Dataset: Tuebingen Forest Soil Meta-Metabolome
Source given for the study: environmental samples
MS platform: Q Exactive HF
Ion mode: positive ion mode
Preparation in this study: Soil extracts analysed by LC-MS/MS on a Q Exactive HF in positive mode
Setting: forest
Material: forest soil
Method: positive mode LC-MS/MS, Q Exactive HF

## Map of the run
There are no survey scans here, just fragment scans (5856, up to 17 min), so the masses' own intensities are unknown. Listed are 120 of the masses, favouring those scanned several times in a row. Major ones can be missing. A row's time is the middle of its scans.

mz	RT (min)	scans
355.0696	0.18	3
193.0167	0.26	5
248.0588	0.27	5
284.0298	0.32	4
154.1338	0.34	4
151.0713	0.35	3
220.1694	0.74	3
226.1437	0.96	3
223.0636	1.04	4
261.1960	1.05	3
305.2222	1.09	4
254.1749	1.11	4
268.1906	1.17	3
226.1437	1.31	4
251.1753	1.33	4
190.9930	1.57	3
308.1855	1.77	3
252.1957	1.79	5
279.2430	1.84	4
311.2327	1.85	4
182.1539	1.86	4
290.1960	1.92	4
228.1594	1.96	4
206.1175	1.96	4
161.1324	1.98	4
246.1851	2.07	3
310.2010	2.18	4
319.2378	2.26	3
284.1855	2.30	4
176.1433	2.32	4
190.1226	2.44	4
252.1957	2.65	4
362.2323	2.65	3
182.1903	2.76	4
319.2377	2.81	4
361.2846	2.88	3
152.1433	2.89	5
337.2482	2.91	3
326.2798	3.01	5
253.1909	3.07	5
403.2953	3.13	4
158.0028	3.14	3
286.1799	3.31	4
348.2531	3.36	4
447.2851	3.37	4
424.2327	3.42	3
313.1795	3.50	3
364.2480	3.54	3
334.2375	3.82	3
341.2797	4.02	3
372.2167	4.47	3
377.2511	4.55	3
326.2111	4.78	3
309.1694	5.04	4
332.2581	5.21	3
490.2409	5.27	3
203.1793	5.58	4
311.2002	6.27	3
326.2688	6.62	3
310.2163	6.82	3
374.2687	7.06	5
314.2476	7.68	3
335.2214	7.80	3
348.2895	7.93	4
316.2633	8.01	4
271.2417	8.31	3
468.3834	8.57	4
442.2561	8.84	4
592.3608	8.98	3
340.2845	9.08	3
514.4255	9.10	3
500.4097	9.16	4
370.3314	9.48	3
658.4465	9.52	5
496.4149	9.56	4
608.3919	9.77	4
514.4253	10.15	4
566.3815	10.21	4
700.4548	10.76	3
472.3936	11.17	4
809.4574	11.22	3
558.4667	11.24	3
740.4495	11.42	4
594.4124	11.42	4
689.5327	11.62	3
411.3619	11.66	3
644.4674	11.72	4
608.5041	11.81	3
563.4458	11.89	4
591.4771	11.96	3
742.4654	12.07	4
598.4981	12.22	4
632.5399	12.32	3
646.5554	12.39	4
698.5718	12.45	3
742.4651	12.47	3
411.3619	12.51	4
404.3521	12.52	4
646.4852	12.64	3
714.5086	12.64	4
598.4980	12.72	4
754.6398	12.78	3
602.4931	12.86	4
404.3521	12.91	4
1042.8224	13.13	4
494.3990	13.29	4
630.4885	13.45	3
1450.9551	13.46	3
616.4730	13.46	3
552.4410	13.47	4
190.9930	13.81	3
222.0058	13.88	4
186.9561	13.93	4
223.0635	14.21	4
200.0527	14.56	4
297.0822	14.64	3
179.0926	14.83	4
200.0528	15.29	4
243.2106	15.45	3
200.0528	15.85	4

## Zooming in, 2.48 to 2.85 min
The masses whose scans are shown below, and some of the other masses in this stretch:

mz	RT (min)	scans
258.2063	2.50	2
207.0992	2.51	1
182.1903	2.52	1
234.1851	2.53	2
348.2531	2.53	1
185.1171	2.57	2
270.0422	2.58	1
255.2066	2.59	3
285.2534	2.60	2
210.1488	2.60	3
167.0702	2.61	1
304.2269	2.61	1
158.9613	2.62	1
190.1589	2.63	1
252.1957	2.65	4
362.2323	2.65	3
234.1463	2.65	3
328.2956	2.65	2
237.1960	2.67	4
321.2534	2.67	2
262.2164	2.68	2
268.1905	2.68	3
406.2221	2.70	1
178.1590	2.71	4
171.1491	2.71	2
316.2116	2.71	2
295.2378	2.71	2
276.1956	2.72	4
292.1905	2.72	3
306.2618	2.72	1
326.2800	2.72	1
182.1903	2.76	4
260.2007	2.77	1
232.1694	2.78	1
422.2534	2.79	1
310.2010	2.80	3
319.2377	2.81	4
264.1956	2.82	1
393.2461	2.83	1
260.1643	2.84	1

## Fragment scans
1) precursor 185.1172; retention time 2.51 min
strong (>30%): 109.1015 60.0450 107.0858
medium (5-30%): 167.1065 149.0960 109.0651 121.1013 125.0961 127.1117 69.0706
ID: The ion is C10H17O3+.
Fragment ions:
- m/z 69.0706 C5H9+ (loss of C5H8O3)
- m/z 107.0858 C8H11+ (loss of C2H6O3)
- m/z 109.0651 C7H9O+ (loss of C3H8O2)
- m/z 109.1015 C8H13+ (loss of C2H4O3)
- m/z 125.0961 C8H13O+ (loss of C2H4O2)
- m/z 127.1117 C8H15O+ (loss of C2H2O2)
- m/z 149.0960 C10H13O+ (loss of 2 H2O)
- m/z 167.1065 C10H15O2+ (loss of H2O)

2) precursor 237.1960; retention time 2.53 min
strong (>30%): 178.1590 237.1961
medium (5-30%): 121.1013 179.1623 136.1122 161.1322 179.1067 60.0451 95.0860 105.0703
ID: Tentative composition C14H25N2O+.
Fragment ions:
- m/z 60.0451 C2H6NO+ (loss of C12H19N)
- m/z 95.0860 C7H11+ (loss of C7H14N2O)
- m/z 105.0703 C8H9+ (loss of C6H16N2O)
- m/z 136.1122 C9H14N+ (loss of C5H11NO)
- m/z 178.1590 C12H20N+ (loss of C2H5NO)
- m/z 237.1961 C14H25N2O+ precursor

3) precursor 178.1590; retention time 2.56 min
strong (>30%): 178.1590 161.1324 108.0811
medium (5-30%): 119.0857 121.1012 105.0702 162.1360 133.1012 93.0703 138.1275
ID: The ion is C12H20N+.
Fragment ions:
- m/z 93.0703 C7H9+ (loss of C5H11N)
- m/z 105.0702 C8H9+ (loss of C4H11N)
- m/z 108.0811 C7H10N+ (loss of C5H10)
- m/z 119.0857 C9H11+ (loss of C3H9N)
- m/z 138.1275 C9H16N+ (loss of C3H4)
- m/z 178.1590 C12H20N+ precursor

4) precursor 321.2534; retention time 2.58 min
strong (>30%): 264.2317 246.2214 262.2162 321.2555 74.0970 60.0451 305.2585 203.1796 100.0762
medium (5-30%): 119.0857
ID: Tentative composition C19H33N2O2+.
Fragment ions:
- m/z 60.0451 C2H6NO+
- m/z 74.0970 C4H12N+
- m/z 100.0762 C5H10NO+
- m/z 119.0857 C9H11+
- m/z 203.1796 C15H23+ (loss of C4H10N2O2)
- m/z 246.2214 C17H28N+ (loss of C2H5NO2)
- m/z 262.2162 C17H28NO+ (loss of C2H5NO)
- m/z 264.2317 C17H30NO+ (loss of C2H3NO)
- m/z 321.2555 C19H33N2O2+ precursor

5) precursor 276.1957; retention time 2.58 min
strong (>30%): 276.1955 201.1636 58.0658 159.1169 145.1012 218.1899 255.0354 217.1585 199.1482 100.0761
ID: The ion is C17H26NO2+.
Fragment ions:
- m/z 58.0658 C3H8N+
- m/z 100.0761 C5H10NO+ (loss of C12H16O)
- m/z 199.1482 C15H19+ (loss of C2H7NO2)
- m/z 201.1636 C15H21+ (loss of C2H5NO2)
- m/z 217.1585 C15H21O+ (loss of C2H5NO)
- m/z 218.1899 C15H24N+ (loss of C2H2O2)
- m/z 276.1955 C17H26NO2+ precursor

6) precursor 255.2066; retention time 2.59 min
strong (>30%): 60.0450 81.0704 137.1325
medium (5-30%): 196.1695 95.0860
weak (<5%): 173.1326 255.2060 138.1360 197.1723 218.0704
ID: Tentative composition C14H27N2O2+. This ion alone may not settle the call.
Fragment ions:
- m/z 60.0450 C2H6NO+ (loss of C12H21NO)
- m/z 81.0704 C6H9+ (loss of C8H18N2O2)
- m/z 95.0860 C7H11+ (loss of C7H16N2O2)
- m/z 137.1325 C10H17+ (loss of C4H10N2O2)
- m/z 196.1695 C12H22NO+ (loss of C2H5NO)
- m/z 255.2060 C14H27N2O2+ precursor

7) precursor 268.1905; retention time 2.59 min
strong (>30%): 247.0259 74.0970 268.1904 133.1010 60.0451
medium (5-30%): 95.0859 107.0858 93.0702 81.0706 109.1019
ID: The ion is C15H26NO3+.
Fragment ions:
- m/z 81.0706 C6H9+ (loss of C9H17NO3)
- m/z 93.0702 C7H9+ (loss of C8H17NO3)
- m/z 95.0859 C7H11+ (loss of C8H15NO3)
- m/z 107.0858 C8H11+ (loss of C7H15NO3)
- m/z 109.1019 C8H13+ (loss of C7H13NO3)
- m/z 268.1904 C15H26NO3+ precursor

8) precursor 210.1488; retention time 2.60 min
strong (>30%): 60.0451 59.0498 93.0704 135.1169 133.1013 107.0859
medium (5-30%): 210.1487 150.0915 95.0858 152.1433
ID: The ion is C12H20NO2+.
Fragment ions:
- m/z 59.0498 C3H7O+ (loss of C9H13NO)
- m/z 60.0451 C2H6NO+ (loss of C10H14O)
- m/z 93.0704 C7H9+ (loss of C5H11NO2)
- m/z 95.0858 C7H11+ (loss of C5H9NO2)
- m/z 107.0859 C8H11+ (loss of C4H9NO2)
- m/z 150.0915 C9H12NO+ (loss of C3H8O)
- m/z 152.1433 C10H18N+ (loss of C2H2O2)
- m/z 210.1487 C12H20NO2+ precursor

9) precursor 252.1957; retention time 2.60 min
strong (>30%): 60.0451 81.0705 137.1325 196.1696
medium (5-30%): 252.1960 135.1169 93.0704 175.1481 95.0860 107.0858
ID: The ion is C15H26NO2+.
Fragment ions:
- m/z 60.0451 C2H6NO+ (loss of C13H20O)
- m/z 81.0705 C6H9+ (loss of C9H17NO2)
- m/z 93.0704 C7H9+ (loss of C8H17NO2)
- m/z 95.0860 C7H11+ (loss of C8H15NO2)
- m/z 107.0858 C8H11+ (loss of C7H15NO2)
- m/z 137.1325 C10H17+ (loss of C5H9NO2)
- m/z 175.1481 C13H19+ (loss of C2H7NO2)
- m/z 196.1696 C12H22NO+ (loss of C3H4O)
- m/z 252.1960 C15H26NO2+ precursor

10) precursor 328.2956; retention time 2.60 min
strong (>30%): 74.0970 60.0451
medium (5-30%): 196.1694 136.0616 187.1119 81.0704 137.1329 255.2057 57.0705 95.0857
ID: Small ions: 137.1329 C10H17+, 95.0857 C7H11+, 81.0704 C6H9+. No confident formula. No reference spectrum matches.

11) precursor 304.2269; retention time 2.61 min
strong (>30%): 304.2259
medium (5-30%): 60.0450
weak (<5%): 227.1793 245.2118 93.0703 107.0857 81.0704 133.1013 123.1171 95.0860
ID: Small ions: 107.0857 C8H11+, 95.0860 C7H11+, 93.0703 C7H9+, 81.0704 C6H9+. No confident formula. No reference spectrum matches.

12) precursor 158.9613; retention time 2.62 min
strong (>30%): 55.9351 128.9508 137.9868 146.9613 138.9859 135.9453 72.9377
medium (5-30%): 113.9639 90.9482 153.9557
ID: Reads as salt cluster ion.

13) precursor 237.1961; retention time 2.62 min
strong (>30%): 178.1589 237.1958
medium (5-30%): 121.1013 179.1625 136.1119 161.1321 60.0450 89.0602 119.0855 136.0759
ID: Tentative composition C14H25N2O+.
Fragment ions:
- m/z 60.0450 C2H6NO+ (loss of C12H19N)
- m/z 119.0855 C9H11+ (loss of C5H14N2O)
- m/z 136.0759 C8H10NO+ (loss of C6H15N)
- m/z 136.1119 C9H14N+ (loss of C5H11NO)
- m/z 178.1589 C12H20N+ (loss of C2H5NO)
- m/z 237.1958 C14H25N2O+ precursor

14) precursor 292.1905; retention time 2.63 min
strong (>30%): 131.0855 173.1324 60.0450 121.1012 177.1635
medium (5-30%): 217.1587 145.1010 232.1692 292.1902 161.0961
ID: The ion is C17H26NO3+.
Fragment ions:
- m/z 60.0450 C2H6NO+
- m/z 161.0961 C11H13O+ (loss of C6H13NO2)
- m/z 177.1635 C13H21+ (loss of C4H5NO3)
- m/z 217.1587 C15H21O+ (loss of C2H5NO2)
- m/z 232.1692 C15H22NO+ (loss of C2H4O2)
- m/z 292.1902 C17H26NO3+ precursor

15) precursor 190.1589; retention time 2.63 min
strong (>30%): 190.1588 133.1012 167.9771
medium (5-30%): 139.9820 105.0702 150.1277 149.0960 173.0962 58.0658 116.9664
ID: Ion C13H20N+, likely [M+H]+ of C13H19N; structure open.
Fragment ions:
- m/z 58.0658 C3H8N+ (loss of C10H12)
- m/z 105.0702 C8H9+ (loss of C5H11N)
- m/z 150.1277 C10H16N+ (loss of C3H4)
- m/z 190.1588 C13H20N+ precursor

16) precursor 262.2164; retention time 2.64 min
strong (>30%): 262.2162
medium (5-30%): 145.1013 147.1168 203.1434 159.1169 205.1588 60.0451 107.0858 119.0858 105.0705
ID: Tentative composition C17H28NO+.
Fragment ions:
- m/z 60.0451 C2H6NO+
- m/z 105.0705 C8H9+ (loss of C9H19NO)
- m/z 107.0858 C8H11+ (loss of C9H17NO)
- m/z 119.0858 C9H11+ (loss of C8H17NO)
- m/z 203.1434 C14H19O+ (loss of C3H9N)
- m/z 205.1588 C14H21O+ (loss of C3H7N)
- m/z 262.2162 C17H28NO+ precursor

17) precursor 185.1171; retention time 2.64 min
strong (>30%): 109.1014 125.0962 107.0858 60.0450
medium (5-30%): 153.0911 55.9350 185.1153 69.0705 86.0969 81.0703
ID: Losses from the precursor: CH4O to 153.0911, C2H4O2 to 125.0962. Small ions: 153.0911 C9H13O2+, 125.0962 C8H13O+, 109.1014 C8H13+, 107.0858 C8H11+, 81.0703 C6H9+. No confident formula. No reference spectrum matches.

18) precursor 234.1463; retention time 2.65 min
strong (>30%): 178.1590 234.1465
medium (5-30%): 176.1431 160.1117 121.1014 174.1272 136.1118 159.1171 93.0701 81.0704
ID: Small ions: 136.1118 C9H14N+, 93.0701 C7H9+, 81.0704 C6H9+. No confident formula. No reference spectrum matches.

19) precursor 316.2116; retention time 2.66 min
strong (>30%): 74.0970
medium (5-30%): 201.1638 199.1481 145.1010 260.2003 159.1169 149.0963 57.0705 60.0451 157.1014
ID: The ion is C16H30NO5+. This scan alone may not settle the call.
Fragment ions:
- m/z 57.0705 C4H9+
- m/z 149.0963 C10H13O+
- m/z 199.1481 C15H19+
- m/z 201.1638 C15H21+

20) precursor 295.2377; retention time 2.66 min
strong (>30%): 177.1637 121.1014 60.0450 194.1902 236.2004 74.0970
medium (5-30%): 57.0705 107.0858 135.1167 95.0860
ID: Tentative composition C17H31N2O2+. This ion alone may not settle the call.
Fragment ions:
- m/z 57.0705 C4H9+
- m/z 60.0450 C2H6NO+
- m/z 74.0970 C4H12N+
- m/z 95.0860 C7H11+
- m/z 107.0858 C8H11+ (loss of C9H20N2O2)
- m/z 177.1637 C13H21+ (loss of C4H10N2O2)
- m/z 194.1902 C13H24N+ (loss of C4H7NO2)
- m/z 236.2004 C15H26NO+ (loss of C2H5NO)

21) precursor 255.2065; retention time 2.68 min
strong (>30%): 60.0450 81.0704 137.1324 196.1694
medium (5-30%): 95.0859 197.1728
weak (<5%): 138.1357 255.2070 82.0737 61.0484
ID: Tentative composition C14H27N2O2+. This ion alone may not settle the call.
Fragment ions:
- m/z 60.0450 C2H6NO+ (loss of C12H21NO)
- m/z 81.0704 C6H9+ (loss of C8H18N2O2)
- m/z 95.0859 C7H11+ (loss of C7H16N2O2)
- m/z 137.1324 C10H17+ (loss of C4H10N2O2)
- m/z 196.1694 C12H22NO+ (loss of C2H5NO)
- m/z 255.2070 C14H27N2O2+ precursor

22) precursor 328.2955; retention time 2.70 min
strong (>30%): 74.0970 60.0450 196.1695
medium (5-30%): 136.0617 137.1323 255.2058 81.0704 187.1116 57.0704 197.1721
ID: Small ions: 137.1323 C10H17+, 57.0704 C4H9+. No confident formula. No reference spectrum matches.

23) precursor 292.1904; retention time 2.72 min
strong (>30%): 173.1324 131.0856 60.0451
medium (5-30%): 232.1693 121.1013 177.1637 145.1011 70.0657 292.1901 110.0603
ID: The ion is C17H26NO3+.
Fragment ions:
- m/z 60.0451 C2H6NO+
- m/z 70.0657 C4H8N+
- m/z 110.0603 C6H8NO+ (loss of C11H18O2)
- m/z 177.1637 C13H21+ (loss of C4H5NO3)
- m/z 232.1693 C15H22NO+ (loss of C2H4O2)
- m/z 292.1901 C17H26NO3+ precursor

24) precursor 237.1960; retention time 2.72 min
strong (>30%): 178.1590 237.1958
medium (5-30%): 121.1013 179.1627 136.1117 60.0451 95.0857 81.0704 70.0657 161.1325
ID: Tentative composition C14H25N2O+.
Fragment ions:
- m/z 60.0451 C2H6NO+ (loss of C12H19N)
- m/z 70.0657 C4H8N+ (loss of C10H17NO)
- m/z 81.0704 C6H9+ (loss of C8H16N2O)
- m/z 95.0857 C7H11+ (loss of C7H14N2O)
- m/z 136.1117 C9H14N+ (loss of C5H11NO)
- m/z 178.1590 C12H20N+ (loss of C2H5NO)
- m/z 237.1958 C14H25N2O+ precursor

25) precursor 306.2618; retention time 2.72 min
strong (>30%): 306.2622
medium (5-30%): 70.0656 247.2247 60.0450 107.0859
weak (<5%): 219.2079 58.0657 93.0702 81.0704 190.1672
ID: Small ions: 93.0702 C7H9+, 81.0704 C6H9+, 70.0656 C4H8N+. No confident formula. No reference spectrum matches.

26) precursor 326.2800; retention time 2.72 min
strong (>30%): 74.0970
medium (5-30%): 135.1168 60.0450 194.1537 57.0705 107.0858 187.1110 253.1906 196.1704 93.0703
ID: Small ions: 107.0858 C8H11+, 93.0703 C7H9+. No confident formula. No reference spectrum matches.

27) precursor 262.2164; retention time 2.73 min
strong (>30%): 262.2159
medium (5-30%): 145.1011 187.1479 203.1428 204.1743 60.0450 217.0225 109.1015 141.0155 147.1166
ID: Tentative composition C17H28NO+.
Fragment ions:
- m/z 60.0450 C2H6NO+
- m/z 109.1015 C8H13+ (loss of C9H15NO)
- m/z 187.1479 C14H19+ (loss of C3H9NO)
- m/z 203.1428 C14H19O+ (loss of C3H9N)
- m/z 204.1743 C14H22N+ (loss of C3H6O)
- m/z 262.2159 C17H28NO+ precursor

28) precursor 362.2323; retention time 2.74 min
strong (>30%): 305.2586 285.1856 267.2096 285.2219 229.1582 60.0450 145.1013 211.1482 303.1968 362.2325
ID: The ion is C21H32NO4+.
Fragment ions:
- m/z 211.1482 C16H19+ (loss of C5H13NO4)
- m/z 229.1582 C16H21O+ (loss of C5H11NO3)
- m/z 285.1856 C19H25O2+ (loss of C2H7NO2)
- m/z 285.2219 C20H29O+ (loss of CH3NO3)
- m/z 362.2325 C21H32NO4+ precursor

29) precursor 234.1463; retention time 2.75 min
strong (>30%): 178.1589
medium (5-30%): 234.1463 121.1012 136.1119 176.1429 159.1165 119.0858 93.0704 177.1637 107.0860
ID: The ion is C12H21NNaO2+. This ion alone may not settle the call.
Fragment ions:
- m/z 93.0704 C7H9+ (loss of C5H12NNaO2)
- m/z 107.0860 C8H11+ (loss of C4H10NNaO2)
- m/z 119.0858 C9H11+
- m/z 136.1119 C9H14N+ (loss of C3H7NaO2)
- m/z 176.1429 C12H18N+
- m/z 234.1463 C12H21NNaO2+ precursor

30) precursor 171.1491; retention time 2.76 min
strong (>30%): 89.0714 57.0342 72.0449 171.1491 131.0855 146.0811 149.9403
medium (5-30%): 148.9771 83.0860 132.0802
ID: Ion C9H19N2O+, likely [M+H]+ of C9H18N2O; structure open.

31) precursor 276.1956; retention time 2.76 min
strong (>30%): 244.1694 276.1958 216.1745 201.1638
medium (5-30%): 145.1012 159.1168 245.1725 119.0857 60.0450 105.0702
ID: The ion is C17H26NO2+.
Fragment ions:
- m/z 60.0450 C2H6NO+
- m/z 105.0702 C8H9+ (loss of C9H17NO2)
- m/z 119.0857 C9H11+ (loss of C8H15NO2)
- m/z 201.1638 C15H21+ (loss of C2H5NO2)
- m/z 216.1745 C15H22N+ (loss of C2H4O2)
- m/z 244.1694 C16H22NO+ (loss of CH4O)
- m/z 276.1958 C17H26NO2+ precursor

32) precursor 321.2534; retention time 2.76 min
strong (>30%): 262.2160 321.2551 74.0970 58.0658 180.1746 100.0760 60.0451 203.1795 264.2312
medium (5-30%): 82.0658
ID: Tentative composition C19H33N2O2+.
Fragment ions:
- m/z 58.0658 C3H8N+
- m/z 60.0451 C2H6NO+
- m/z 74.0970 C4H12N+
- m/z 82.0658 C5H8N+
- m/z 100.0760 C5H10NO+
- m/z 180.1746 C12H22N+ (loss of C7H11NO2)
- m/z 203.1795 C15H23+ (loss of C4H10N2O2)
- m/z 262.2160 C17H28NO+ (loss of C2H5NO)
- m/z 321.2551 C19H33N2O2+ precursor

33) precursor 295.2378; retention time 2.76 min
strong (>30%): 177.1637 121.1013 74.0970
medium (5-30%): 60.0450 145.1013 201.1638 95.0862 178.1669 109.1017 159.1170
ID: Tentative composition C17H31N2O2+. This ion alone may not settle the call.
Fragment ions:
- m/z 60.0450 C2H6NO+
- m/z 74.0970 C4H12N+
- m/z 95.0862 C7H11+
- m/z 109.1017 C8H13+ (loss of C9H18N2O2)
- m/z 177.1637 C13H21+ (loss of C4H10N2O2)
- m/z 201.1638 C15H21+

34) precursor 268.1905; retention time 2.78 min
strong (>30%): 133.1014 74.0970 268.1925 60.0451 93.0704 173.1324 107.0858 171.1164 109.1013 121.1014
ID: The ion is C15H26NO3+.
Fragment ions:
- m/z 93.0704 C7H9+ (loss of C8H17NO3)
- m/z 107.0858 C8H11+ (loss of C7H15NO3)
- m/z 109.1013 C8H13+ (loss of C7H13NO3)
- m/z 268.1925 C15H26NO3+ precursor

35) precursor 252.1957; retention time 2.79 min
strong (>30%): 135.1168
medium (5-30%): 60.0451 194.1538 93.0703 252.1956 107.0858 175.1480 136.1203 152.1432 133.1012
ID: The ion is C15H26NO2+.
Fragment ions:
- m/z 60.0451 C2H6NO+ (loss of C13H20O)
- m/z 93.0703 C7H9+ (loss of C8H17NO2)
- m/z 107.0858 C8H11+ (loss of C7H15NO2)
- m/z 152.1432 C10H18N+ (loss of C5H8O2)
- m/z 175.1480 C13H19+ (loss of C2H7NO2)
- m/z 194.1538 C12H20NO+ (loss of C3H6O)
- m/z 252.1956 C15H26NO2+ precursor

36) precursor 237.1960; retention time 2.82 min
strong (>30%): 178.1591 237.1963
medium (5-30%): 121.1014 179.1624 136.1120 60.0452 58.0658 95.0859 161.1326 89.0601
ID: Tentative composition C14H25N2O+.
Fragment ions:
- m/z 58.0658 C3H8N+ (loss of C11H17NO)
- m/z 60.0452 C2H6NO+ (loss of C12H19N)
- m/z 95.0859 C7H11+ (loss of C7H14N2O)
- m/z 136.1120 C9H14N+ (loss of C5H11NO)
- m/z 178.1591 C12H20N+ (loss of C2H5NO)
- m/z 237.1963 C14H25N2O+ precursor

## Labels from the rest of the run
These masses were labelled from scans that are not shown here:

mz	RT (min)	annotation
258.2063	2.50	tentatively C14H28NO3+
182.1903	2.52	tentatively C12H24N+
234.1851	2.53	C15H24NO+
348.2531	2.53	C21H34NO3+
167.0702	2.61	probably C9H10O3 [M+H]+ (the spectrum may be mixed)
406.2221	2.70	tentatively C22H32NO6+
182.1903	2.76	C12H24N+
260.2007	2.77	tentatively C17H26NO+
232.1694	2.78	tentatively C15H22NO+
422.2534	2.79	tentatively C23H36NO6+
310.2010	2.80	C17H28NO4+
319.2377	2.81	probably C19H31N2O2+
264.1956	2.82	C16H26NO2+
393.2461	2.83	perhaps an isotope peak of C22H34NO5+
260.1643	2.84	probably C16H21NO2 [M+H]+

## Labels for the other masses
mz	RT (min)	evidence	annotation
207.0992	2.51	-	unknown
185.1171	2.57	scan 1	C10H17O3+
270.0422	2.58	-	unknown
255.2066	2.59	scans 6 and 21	tentatively C14H27N2O2+
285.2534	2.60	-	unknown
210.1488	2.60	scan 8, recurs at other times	C12H20NO2+ (perhaps background, or a peak's tail)
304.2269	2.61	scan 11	unknown
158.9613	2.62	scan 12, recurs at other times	probably a salt cluster ion (perhaps background, or a peak's tail)
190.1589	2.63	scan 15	probably C13H19N [M+H]+
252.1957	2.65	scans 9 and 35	C15H26NO2+
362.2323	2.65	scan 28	C21H32NO4+
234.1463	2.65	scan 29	probably C12H21NNaO2+
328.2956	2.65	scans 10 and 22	unknown
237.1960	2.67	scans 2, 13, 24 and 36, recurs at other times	tentatively C14H25N2O+ (perhaps background, or a peak's tail)
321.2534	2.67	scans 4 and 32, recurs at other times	tentatively C19H33N2O2+ (perhaps background, or a peak's tail)
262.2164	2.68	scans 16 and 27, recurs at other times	tentatively C17H28NO+ (perhaps background, or a peak's tail)
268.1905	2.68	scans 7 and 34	C15H26NO3+
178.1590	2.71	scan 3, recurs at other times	C12H20N+ (perhaps background, or a peak's tail)
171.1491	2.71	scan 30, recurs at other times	probably C9H18N2O [M+H]+ (perhaps background, or a peak's tail)
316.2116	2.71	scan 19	probably C16H30NO5+
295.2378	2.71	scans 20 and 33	tentatively C17H31N2O2+
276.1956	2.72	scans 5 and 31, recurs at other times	C17H26NO2+ (perhaps background, or a peak's tail)
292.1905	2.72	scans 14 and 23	C17H26NO3+
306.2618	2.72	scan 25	unknown
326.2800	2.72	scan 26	unknown